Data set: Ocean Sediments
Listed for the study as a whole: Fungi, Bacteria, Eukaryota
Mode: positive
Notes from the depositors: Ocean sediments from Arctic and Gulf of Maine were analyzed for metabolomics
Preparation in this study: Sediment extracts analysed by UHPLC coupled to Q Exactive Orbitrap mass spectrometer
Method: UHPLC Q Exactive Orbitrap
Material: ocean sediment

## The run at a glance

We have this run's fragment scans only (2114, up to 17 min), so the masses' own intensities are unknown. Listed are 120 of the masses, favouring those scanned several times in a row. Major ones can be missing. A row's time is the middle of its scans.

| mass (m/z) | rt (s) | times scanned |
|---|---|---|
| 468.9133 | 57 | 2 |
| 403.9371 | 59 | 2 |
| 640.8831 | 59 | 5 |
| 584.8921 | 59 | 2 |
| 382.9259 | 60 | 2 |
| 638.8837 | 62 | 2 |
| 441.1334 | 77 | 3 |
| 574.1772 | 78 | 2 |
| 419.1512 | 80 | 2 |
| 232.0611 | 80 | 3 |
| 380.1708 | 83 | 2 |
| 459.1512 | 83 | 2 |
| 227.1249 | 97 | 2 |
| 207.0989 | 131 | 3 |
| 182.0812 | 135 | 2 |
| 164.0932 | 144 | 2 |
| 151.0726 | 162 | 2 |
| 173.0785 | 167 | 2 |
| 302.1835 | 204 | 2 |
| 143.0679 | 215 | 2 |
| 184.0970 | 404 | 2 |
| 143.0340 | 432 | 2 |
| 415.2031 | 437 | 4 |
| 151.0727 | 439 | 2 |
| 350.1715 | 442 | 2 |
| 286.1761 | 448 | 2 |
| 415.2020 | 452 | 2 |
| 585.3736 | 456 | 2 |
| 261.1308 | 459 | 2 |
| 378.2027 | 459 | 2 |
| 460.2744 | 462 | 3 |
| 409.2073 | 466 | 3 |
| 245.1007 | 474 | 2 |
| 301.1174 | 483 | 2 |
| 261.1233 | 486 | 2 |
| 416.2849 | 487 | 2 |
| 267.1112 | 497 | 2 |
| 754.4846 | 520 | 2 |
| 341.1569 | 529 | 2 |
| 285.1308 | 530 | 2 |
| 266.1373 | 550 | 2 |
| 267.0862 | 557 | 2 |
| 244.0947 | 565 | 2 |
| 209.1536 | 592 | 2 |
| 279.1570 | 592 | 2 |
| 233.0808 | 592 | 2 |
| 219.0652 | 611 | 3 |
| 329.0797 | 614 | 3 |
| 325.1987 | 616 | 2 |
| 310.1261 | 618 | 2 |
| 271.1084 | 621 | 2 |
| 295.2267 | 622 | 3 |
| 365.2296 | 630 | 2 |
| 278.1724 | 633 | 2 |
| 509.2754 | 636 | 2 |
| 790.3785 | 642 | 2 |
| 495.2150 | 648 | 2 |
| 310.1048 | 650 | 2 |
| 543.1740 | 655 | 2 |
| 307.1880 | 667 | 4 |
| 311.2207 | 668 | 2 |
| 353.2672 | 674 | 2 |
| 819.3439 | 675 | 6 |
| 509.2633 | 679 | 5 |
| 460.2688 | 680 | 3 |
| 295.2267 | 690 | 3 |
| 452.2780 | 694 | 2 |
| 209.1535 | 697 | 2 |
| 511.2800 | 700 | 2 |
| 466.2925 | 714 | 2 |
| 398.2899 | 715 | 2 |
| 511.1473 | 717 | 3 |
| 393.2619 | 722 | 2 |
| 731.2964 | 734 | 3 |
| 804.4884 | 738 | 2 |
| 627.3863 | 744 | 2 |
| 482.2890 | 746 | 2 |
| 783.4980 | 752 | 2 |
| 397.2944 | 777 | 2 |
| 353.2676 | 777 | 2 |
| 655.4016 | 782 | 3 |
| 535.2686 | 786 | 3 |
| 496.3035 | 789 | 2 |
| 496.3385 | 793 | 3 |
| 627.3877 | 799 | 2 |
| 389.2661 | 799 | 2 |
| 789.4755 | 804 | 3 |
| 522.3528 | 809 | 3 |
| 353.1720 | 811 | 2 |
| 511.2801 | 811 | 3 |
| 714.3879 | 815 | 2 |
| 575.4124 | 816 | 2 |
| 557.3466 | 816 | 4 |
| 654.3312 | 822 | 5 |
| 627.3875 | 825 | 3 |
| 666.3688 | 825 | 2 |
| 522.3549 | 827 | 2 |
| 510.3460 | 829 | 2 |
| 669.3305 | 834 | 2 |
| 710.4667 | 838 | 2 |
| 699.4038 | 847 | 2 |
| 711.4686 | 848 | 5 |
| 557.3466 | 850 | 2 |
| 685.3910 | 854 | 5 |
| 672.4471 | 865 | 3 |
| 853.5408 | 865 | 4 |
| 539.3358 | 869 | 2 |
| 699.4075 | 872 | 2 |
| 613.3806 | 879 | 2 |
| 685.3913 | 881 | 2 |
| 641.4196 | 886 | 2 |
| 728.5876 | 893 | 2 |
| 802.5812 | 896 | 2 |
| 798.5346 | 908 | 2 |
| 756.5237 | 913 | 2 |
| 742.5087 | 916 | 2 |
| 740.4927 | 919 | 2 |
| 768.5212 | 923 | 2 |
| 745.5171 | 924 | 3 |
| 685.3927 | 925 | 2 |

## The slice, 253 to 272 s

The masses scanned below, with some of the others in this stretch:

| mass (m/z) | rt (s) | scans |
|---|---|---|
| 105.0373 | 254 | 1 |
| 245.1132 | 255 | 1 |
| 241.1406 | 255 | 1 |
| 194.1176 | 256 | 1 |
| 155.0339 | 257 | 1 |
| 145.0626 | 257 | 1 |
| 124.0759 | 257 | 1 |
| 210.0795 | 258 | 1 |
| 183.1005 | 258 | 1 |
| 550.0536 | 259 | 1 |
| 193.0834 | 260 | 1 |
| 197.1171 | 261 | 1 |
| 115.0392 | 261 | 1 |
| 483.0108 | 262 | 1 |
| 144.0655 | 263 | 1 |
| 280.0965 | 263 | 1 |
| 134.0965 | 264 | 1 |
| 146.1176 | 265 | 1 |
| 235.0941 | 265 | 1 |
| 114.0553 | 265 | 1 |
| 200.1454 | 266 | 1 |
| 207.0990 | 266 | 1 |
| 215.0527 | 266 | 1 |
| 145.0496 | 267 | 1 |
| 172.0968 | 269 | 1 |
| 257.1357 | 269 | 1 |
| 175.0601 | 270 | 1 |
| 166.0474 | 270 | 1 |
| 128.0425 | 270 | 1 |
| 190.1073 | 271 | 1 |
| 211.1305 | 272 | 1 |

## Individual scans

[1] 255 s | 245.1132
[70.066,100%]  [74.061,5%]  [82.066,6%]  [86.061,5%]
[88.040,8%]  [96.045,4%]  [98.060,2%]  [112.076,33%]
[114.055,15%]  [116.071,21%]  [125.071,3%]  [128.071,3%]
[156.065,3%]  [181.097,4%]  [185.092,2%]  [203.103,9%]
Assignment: Likely formula C10H16N2O5 ([M+H]+, ion C10H17N2O5+). (p = 0.98). Class: Carboxylic acids and derivatives.
Fragment ions:
  203.103 C8H15N2O4+ (C2H2O lost)
  181.097 C9H13N2O2+ (CH2O2 + H2O lost)
  116.071 C5H10NO2+ (C5H7NO3 lost)
  114.055 C5H8NO2+ (C5H9NO3 lost)
  112.076 C6H10NO+ (C4H7NO4 lost)
  88.040 C3H6NO2+ (C7H11NO3 lost)
  86.061 C4H8NO+ (C6H9NO4 lost)
  82.066 C5H8N+ (C5H9NO5 lost)
  74.061 C3H8NO+ (C7H9NO4 lost)
  70.066 C4H8N+ (C6H9NO5 lost)
Ranked candidates for C10H16N2O5 [M+H]+:
  CC(=O)N1CCCC1C(=O)NC(CO)C(=O)O (in silico) (9%)
  Prolylglutamic acid, O=C(O)CCC(NC(=O)C1CCCN1)C(=O)O (3%)
  not listed (88%)

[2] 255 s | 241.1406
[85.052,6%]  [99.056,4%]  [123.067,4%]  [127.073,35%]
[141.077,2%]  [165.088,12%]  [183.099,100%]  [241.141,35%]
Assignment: No annotation.

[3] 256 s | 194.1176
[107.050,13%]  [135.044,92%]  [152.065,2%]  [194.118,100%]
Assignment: [M]+ of C11H16NO2; a weak lead is (4-carboxyphenyl)methyl-trimethylazanium, C[N+](C)(C)Cc1ccc(C(=O)O)cc1 or something close to it. (p = 0.52).
Fragment ions:
  194.118 C11H16NO2+ (precursor)
  135.044 C8H7O2+ (C3H9N lost)
  107.050 C7H7O+ (C4H9NO lost)
Ranked candidates for C11H16NO2 [M]+:
  (4-carboxyphenyl)methyl-trimethylazanium, C[N+](C)(C)Cc1ccc(C(=O)O)cc1 (34%)
  (3-carboxyphenyl)methyl-trimethylazanium, C[N+](C)(C)Cc1cccc(C(=O)O)c1 (6%)
  not listed (60%)

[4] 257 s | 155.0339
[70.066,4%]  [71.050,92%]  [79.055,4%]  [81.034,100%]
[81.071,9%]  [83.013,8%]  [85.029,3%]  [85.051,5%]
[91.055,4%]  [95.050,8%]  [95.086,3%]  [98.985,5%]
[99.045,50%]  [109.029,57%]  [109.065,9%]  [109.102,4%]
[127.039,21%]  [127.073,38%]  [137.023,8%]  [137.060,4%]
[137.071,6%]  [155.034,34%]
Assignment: Level 3: C7H6O4 | [M+H]+ | patulin or isomer | O=C1C=C2C(=CCOC2O)O1. Compound class: Organoheterocyclic compounds / Pyrans.
Fragment ions:
  155.034 C7H7O4+ (precursor)
  137.023 C7H5O3+ (H2O lost)
  127.039 C6H7O3+ (CO lost)
  109.029 C6H5O2+ (CH2O2 lost)
  99.045 C5H7O2+ (C2O2 lost)
  85.029 C4H5O2+ (C3H2O2 lost)
  83.013 C4H3O2+ (C3H4O2 lost)
  81.034 C5H5O+ (C2H2O3 lost)
  71.050 C4H7O+ (C3O3 lost)

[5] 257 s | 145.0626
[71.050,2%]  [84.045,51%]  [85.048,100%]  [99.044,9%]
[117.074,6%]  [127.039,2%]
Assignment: Low-mass fragments fit 99.044 C5H7O2+, 84.045 C4H6NO+. Often a marker: 84.045 (glutamate or glutamine fragment); isomers are possible.

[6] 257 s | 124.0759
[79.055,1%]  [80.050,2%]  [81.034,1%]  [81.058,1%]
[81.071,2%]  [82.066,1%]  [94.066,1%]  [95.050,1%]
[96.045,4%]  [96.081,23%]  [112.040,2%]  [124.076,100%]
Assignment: Ion formula C7H10NO+; adduct and structure open. (p = 1.00).
Fragment ions:
  124.076 C7H10NO+ (precursor)
  96.081 C6H10N+ (CO lost)
  96.045 C5H6NO+ (C2H4 lost)
  81.071 C6H9+ (HNCO lost)
  80.050 C5H6N+ (C2H4O lost)
  79.055 C6H7+ (CH3NO lost)

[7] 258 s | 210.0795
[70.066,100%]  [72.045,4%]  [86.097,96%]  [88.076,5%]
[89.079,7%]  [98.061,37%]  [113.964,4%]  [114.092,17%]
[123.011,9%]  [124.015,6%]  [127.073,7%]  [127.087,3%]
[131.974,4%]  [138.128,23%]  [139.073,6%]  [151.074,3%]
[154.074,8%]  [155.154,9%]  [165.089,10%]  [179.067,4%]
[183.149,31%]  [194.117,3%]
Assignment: Best ion formula, uncertain: C7H16NO4S+. (p = 0.53).
Fragment ions:
  123.011 C3H7O3S+ (C4H9NO lost)
  114.092 C6H12NO+ (CH4O3S lost)
  98.061 C5H8NO+
  88.076 C4H10NO+ (C3H6O3S lost)
  86.097 C5H12N+ (C2H4O4S lost)
  72.045 C3H6NO+ (C4H10O3S lost)
  70.066 C4H8N+ (C3H8O4S lost)
Ranked candidates for C7H15NO4S [M+H]+:
  3[N-Morpholino]propane sulfonic acid, O=S(=O)(O)CCCN1CCOCC1 (18%)
  not listed (82%)

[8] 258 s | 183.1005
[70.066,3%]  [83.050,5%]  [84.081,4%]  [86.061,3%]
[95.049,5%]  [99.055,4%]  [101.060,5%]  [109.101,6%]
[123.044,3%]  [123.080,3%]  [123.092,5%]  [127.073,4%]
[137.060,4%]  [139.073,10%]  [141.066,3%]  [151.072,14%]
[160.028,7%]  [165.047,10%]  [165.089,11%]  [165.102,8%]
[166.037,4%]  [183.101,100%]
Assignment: Neutral losses: H2O to 165.089, C2H6O to 137.060, C2H4O2 to 123.080, C2H2O3 to 109.101. Low-mass fragments fit 141.066 C6H9N2O2+, 123.092 C7H11N2+, 123.080 C8H11O+, 123.044 C7H7O2+, 109.101 C8H13+, 101.060 C5H9O2+, 95.049 C6H7O+, 83.050 C5H7O+.

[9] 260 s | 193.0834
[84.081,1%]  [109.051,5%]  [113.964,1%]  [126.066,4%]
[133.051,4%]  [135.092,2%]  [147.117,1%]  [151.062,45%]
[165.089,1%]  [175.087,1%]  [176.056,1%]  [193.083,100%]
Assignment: Best ion formula, uncertain: C7H9N6O+. (p = 0.51).
Fragment ions:
  193.083 C7H9N6O+ (precursor)
  151.062 C6H7N4O+ (CH2N2 lost)
  133.051 C6H5N4+ (CH4N2O lost)
  126.066 C5H8N3O+ (C2HN3 lost)
  109.051 C4H5N4+ (C3H4N2O lost)

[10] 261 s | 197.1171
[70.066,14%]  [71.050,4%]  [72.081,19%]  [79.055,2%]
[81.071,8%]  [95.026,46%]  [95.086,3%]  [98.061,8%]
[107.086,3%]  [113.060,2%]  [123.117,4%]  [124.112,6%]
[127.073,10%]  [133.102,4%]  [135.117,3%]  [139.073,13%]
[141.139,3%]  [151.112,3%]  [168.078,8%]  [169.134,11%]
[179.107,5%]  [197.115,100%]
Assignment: Neutral losses: H2O to 179.107. Low-mass fragments fit 151.112 C10H15O+, 135.117 C10H15+, 133.102 C10H13+, 124.112 C8H14N+, 123.117 C9H15+, 113.060 C6H9O2+, 107.086 C8H11+, 95.086 C7H11+, 81.071 C6H9+, 79.055 C6H7+, 72.081 C4H10N+.

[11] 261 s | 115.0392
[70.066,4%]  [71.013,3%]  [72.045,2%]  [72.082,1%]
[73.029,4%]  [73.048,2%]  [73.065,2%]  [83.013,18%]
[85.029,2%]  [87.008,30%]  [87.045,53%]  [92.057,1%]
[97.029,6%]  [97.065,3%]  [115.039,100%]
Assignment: Ion formula C5H7O3+; adduct and structure open. (p = 0.96).
Fragment ions:
  115.039 C5H7O3+ (precursor)
  97.029 C5H5O2+ (H2O lost)
  87.045 C4H7O2+ (CO lost)
  87.008 C3H3O3+ (C2H4 lost)
  83.013 C4H3O2+ (CH4O lost)
  73.029 C3H5O2+ (C2H2O lost)
  71.013 C3H3O2+ (C2H4O lost)

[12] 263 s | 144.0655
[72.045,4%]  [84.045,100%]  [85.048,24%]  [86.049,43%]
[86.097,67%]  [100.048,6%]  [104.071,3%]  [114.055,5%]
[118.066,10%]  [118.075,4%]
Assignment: Ion formula C6H10NO3+; adduct and structure open. Some main peaks are unassigned, so the spectrum may be mixed.

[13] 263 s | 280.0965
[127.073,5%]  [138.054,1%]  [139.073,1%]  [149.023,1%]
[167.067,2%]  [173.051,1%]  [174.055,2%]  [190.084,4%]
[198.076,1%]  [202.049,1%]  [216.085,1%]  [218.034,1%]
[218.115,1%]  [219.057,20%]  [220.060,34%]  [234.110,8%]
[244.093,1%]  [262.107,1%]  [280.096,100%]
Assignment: Reads as calcium adduct ion (CaC11H18N3O3+). (p = 0.67)

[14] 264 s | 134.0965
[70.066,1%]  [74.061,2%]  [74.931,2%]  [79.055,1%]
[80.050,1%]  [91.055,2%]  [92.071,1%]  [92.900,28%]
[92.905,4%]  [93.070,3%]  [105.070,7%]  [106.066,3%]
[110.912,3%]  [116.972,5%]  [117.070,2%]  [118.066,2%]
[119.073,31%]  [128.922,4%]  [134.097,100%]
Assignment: Likely Halostachine, CNCC(O)c1ccccc1 (C9H13NO, [M+H-H2O]+).

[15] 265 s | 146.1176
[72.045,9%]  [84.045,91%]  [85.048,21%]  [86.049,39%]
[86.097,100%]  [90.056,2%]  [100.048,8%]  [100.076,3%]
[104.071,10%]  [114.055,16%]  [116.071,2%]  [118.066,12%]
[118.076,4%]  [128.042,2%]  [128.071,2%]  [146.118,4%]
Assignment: Ion formula C7H16NO2+; adduct and structure open. (p = 1.00).
Fragment ions:
  146.118 C7H16NO2+ (precursor)
  104.071 C4H10NO2+ (C3H6 lost)
  86.097 C5H12N+ (C2H4O2 lost)
  84.045 C4H6NO+
  72.045 C3H6NO+ (C4H10O lost)

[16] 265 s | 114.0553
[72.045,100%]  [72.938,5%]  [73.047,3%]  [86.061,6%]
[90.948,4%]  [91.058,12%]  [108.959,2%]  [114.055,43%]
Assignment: Likely formula C5H7NO2 ([M+H]+, ion C5H8NO2+). (p = 0.87).
Fragment ions:
  114.055 C5H8NO2+ (precursor)
  86.061 C4H8NO+ (CO lost)
  72.045 C3H6NO+ (C2H2O lost)

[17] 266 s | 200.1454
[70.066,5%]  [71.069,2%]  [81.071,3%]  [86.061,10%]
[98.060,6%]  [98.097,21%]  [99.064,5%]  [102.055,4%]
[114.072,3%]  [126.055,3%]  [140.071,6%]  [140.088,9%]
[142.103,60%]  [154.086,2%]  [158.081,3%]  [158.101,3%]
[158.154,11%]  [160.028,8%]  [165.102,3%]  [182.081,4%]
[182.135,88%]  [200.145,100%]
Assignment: Neutral losses: H2O to 182.135. Low-mass fragments fit 98.097 C6H12N+, 70.066 C4H8N+.

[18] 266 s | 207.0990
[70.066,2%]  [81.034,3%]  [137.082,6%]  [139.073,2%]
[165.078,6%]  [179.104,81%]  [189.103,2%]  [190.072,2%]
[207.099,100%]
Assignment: Best ion formula, uncertain: C8H11N6O+. (p = 0.58).
Fragment ions:
  207.099 C8H11N6O+ (precursor)
  179.104 C7H11N6+ (CO lost)
  165.078 C7H9N4O+ (CH2N2 lost)
  137.082 C6H9N4+ (C2H2N2O lost)
Ranked candidates for C8H12N6O2 [M+H-H2O]+:
  Nc1nc(N)nc(N2CCCC2C(=O)O)n1 (in silico) (12%)
  not listed (88%)

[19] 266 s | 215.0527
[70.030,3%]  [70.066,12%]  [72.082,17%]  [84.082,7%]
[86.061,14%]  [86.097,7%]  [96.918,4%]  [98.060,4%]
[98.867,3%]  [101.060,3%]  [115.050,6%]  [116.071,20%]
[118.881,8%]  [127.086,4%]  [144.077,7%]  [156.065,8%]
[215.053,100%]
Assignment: Low-mass fragments fit 144.077 C5H10N3O2+, 101.060 C5H9O2+.

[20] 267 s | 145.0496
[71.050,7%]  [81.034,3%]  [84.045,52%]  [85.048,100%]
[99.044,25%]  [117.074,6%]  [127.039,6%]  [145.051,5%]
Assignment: Ion formula C6H9O4+; adduct and structure open.

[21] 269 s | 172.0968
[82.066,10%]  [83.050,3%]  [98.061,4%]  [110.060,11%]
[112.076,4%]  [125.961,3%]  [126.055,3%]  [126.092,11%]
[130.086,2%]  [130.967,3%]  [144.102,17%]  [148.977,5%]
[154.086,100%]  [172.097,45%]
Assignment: Ion formula C8H14NO3+; adduct and structure open. (p = 1.00).
Fragment ions:
  172.097 C8H14NO3+ (precursor)
  154.086 C8H12NO2+ (H2O lost)
  144.102 C7H14NO2+ (CO lost)
  126.092 C7H12NO+ (CH2O2 lost)
  112.076 C6H10NO+ (C2H4O2 lost)
  110.060 C6H8NO+ (C2H6O2 lost)
  98.061 C5H8NO+ (C3H6O2 lost)
  82.066 C5H8N+ (C3H6O3 lost)

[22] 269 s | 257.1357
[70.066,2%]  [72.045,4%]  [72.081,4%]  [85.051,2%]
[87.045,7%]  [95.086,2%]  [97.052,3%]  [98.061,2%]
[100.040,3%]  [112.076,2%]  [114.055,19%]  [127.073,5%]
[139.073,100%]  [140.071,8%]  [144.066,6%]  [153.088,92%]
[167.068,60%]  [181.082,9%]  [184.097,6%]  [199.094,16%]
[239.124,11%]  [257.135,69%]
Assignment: Low-mass fragments fit 87.045 C4H7O2+.

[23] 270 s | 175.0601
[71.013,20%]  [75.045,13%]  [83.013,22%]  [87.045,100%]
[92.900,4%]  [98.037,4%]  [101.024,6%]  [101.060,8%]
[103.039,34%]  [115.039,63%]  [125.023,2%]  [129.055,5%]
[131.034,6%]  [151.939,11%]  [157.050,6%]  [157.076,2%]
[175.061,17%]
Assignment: Ion formula C7H11O5+; adduct and structure open. (p = 1.00).
Fragment ions:
  175.061 C7H11O5+ (precursor)
  157.050 C7H9O4+ (H2O lost)
  131.034 C5H7O4+ (C2H4O lost)
  129.055 C6H9O3+ (CH2O2 lost)
  115.039 C5H7O3+ (C2H4O2 lost)
  103.039 C4H7O3+ (C3H4O2 lost)
  101.060 C5H9O2+ (C2H2O3 lost)
  101.024 C4H5O3+ (C3H6O2 lost)
  87.045 C4H7O2+ (C3H4O3 lost)
  83.013 C4H3O2+ (C3H8O3 lost)
  75.045 C3H7O2+ (C4H4O3 lost)
  71.013 C3H3O2+ (C4H8O3 lost)

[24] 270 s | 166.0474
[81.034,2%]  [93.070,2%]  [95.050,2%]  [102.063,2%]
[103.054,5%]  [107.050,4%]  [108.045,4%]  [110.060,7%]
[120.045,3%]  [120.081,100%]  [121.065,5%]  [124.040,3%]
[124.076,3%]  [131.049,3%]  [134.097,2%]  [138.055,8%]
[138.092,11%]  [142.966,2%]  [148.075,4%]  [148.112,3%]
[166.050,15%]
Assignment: Best ion formula, uncertain: C8H8NO3+. Some main peaks are unassigned, so the spectrum may be mixed.

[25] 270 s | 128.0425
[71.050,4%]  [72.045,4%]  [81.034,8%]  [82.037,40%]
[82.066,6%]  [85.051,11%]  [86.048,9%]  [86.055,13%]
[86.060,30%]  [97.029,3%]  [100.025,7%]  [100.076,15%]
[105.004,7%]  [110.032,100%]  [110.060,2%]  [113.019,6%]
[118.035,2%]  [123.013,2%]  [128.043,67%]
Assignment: Best ion formula, uncertain: C6H7O3+. The selected precursor is its M+1 isotope peak.

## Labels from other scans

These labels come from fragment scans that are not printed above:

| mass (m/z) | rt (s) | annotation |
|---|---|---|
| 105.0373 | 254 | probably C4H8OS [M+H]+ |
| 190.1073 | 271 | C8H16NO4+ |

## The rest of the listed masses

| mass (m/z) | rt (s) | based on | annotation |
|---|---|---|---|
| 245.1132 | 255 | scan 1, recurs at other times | probably C10H16N2O5 [M+H]+ (perhaps background, or a peak's tail) |
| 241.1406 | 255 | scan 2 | unknown |
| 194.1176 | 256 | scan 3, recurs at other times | tentatively (4-carboxyphenyl)methyl-trimethylazanium or an isomer, C11H16NO2 [M]+, usually a lab contaminant (perhaps background, or a peak's tail) |
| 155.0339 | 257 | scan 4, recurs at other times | tentatively patulin or an isomer, C7H6O4 [M+H]+ (perhaps background, or a peak's tail) |
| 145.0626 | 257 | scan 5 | unknown |
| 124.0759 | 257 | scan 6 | C7H10NO+ |
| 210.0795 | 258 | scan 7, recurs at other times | tentatively C7H16NO4S+ (perhaps background, or a peak's tail) |
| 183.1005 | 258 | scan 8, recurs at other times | unknown (perhaps background, or a peak's tail) |
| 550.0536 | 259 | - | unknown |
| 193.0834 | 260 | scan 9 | tentatively C7H9N6O+ |
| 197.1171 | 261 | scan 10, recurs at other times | unknown (perhaps background, or a peak's tail) |
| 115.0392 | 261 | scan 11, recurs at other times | C5H7O3+ (perhaps background, or a peak's tail) |
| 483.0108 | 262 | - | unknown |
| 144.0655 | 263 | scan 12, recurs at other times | probably C6H10NO3+ (the spectrum may be mixed) (perhaps background, or a peak's tail) |
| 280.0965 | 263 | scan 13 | probably a calcium adduct ion |
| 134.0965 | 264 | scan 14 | likely Halostachine, C9H13NO [M+H-H2O]+ |
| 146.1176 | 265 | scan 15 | C7H16NO2+ |
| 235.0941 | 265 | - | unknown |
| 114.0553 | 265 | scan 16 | probably C5H7NO2 [M+H]+ |
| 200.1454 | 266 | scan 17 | unknown |
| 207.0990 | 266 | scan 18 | tentatively C8H11N6O+ |
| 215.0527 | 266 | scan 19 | unknown |
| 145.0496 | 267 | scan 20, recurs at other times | probably C6H9O4+ (perhaps background, or a peak's tail) |
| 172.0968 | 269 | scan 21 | C8H14NO3+ |
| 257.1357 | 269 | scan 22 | unknown |
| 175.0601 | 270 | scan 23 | C7H11O5+ |
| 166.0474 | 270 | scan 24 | tentatively C8H8NO3+ (the spectrum may be mixed) |
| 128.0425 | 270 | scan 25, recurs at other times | perhaps an isotope peak of C6H7O3+ (perhaps background, or a peak's tail) |
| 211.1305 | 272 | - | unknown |